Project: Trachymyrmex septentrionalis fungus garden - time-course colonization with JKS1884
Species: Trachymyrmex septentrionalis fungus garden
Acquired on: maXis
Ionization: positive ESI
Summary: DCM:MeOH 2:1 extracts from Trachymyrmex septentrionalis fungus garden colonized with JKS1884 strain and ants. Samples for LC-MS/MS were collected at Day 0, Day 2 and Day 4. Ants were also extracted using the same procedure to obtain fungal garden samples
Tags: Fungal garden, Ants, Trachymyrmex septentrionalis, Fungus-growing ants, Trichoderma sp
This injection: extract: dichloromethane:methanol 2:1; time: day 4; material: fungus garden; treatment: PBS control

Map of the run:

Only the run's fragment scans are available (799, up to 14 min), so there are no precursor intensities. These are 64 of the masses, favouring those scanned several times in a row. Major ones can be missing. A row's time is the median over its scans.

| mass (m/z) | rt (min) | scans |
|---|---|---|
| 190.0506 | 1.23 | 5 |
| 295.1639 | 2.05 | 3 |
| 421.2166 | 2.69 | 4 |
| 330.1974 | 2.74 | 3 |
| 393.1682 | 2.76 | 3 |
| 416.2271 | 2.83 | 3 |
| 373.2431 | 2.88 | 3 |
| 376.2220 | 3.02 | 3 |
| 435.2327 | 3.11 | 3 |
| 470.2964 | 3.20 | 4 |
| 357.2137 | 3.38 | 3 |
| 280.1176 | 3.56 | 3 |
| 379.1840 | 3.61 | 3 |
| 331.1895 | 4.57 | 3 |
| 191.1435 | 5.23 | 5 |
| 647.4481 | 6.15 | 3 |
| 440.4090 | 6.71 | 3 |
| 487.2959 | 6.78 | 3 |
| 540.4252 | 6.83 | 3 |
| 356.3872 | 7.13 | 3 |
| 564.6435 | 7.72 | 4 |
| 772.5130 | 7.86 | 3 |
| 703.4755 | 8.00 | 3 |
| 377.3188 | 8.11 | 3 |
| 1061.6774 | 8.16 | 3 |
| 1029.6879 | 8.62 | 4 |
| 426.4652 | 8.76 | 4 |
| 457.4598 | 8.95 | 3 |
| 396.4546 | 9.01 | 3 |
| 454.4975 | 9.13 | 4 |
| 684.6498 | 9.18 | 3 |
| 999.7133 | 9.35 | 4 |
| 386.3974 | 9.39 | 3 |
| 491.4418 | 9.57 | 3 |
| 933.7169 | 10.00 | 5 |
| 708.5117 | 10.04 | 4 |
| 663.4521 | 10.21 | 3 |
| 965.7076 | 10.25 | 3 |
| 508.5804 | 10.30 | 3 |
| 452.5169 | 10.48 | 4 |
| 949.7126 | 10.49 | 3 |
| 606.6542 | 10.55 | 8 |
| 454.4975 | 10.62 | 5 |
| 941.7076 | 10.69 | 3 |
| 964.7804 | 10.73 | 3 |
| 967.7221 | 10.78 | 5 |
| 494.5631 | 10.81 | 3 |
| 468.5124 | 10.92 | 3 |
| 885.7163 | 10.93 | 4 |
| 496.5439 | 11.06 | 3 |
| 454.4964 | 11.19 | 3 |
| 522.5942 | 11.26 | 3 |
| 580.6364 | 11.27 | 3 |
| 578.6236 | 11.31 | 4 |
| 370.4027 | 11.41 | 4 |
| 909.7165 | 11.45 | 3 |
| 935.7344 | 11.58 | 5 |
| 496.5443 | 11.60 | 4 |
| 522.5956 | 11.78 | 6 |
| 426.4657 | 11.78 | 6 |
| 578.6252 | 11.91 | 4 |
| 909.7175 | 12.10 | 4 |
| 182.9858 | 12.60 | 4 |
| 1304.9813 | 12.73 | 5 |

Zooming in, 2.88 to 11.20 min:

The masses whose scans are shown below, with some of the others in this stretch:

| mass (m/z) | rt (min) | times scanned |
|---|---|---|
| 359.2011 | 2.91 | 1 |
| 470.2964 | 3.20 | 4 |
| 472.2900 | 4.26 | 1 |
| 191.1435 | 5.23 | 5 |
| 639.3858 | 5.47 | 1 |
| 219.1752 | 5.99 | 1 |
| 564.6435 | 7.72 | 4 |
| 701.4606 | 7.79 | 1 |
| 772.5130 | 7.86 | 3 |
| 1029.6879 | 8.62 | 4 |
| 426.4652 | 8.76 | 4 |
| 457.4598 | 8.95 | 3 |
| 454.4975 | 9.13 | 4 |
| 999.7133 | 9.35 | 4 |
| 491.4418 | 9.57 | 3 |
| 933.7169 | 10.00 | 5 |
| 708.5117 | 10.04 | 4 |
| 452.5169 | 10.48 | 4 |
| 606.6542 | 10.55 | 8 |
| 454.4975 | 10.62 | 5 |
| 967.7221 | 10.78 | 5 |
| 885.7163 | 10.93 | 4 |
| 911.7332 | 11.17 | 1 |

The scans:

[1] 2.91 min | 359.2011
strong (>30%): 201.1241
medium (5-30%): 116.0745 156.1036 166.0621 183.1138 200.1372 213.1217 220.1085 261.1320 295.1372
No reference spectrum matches. No confident formula. Small ions: 156.1036 C8H14NO2+.

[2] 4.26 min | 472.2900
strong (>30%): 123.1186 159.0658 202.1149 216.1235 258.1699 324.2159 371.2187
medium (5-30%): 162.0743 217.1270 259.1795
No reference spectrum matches. No confident formula.

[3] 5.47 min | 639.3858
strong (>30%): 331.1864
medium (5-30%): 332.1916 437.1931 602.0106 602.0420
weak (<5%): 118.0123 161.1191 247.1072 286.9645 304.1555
Best ion formula, uncertain: C36H56NaO8+.

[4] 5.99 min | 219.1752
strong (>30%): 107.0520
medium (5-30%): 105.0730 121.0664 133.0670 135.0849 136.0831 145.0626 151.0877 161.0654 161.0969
Best ion formula, uncertain: C15H23O+. Possibly formed in the source. Some main peaks are unassigned, so the spectrum may be mixed.

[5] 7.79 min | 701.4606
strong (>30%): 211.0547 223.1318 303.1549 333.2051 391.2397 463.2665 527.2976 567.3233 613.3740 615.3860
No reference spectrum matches. No confident formula.

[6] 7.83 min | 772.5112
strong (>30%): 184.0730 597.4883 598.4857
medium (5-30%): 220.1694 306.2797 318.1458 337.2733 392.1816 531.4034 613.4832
Best ion formula, uncertain: C41H75NO10P+. Confidence 0.86. Likely class: Glycerophospholipids.
Peaks: 337.2733: C21H37O3+; 306.2797: C20H36NO+; 220.1694: C14H22NO+; 184.0730: C5H15NO4P+

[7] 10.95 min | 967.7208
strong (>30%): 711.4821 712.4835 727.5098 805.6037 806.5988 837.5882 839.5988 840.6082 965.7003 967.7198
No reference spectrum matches. No confident formula.

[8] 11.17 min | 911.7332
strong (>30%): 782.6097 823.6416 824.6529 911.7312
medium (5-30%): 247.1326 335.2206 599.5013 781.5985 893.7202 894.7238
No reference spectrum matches. No confident formula.

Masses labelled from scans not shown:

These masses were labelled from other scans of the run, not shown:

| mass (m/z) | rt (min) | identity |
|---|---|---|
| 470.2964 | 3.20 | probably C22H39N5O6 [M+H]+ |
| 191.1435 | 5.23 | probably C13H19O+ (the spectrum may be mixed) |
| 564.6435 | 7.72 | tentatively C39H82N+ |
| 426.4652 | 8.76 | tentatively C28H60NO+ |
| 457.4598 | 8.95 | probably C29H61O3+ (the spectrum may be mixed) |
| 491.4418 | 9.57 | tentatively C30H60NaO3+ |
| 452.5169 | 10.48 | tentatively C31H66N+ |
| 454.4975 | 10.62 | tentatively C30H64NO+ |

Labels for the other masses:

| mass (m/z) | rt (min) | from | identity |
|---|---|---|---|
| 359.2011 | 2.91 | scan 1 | unknown |
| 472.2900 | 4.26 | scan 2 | unknown |
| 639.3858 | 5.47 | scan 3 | tentatively C36H56NaO8+ |
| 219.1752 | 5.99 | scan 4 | tentatively C15H23O+ (the spectrum may be mixed) |
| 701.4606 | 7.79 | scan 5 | unknown |
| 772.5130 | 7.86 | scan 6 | tentatively C41H75NO10P+ |
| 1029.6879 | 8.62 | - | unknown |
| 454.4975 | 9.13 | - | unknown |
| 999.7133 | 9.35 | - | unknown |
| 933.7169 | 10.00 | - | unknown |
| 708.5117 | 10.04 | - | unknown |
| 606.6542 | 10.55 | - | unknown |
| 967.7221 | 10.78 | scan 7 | unknown |
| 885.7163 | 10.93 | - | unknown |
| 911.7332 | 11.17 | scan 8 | unknown |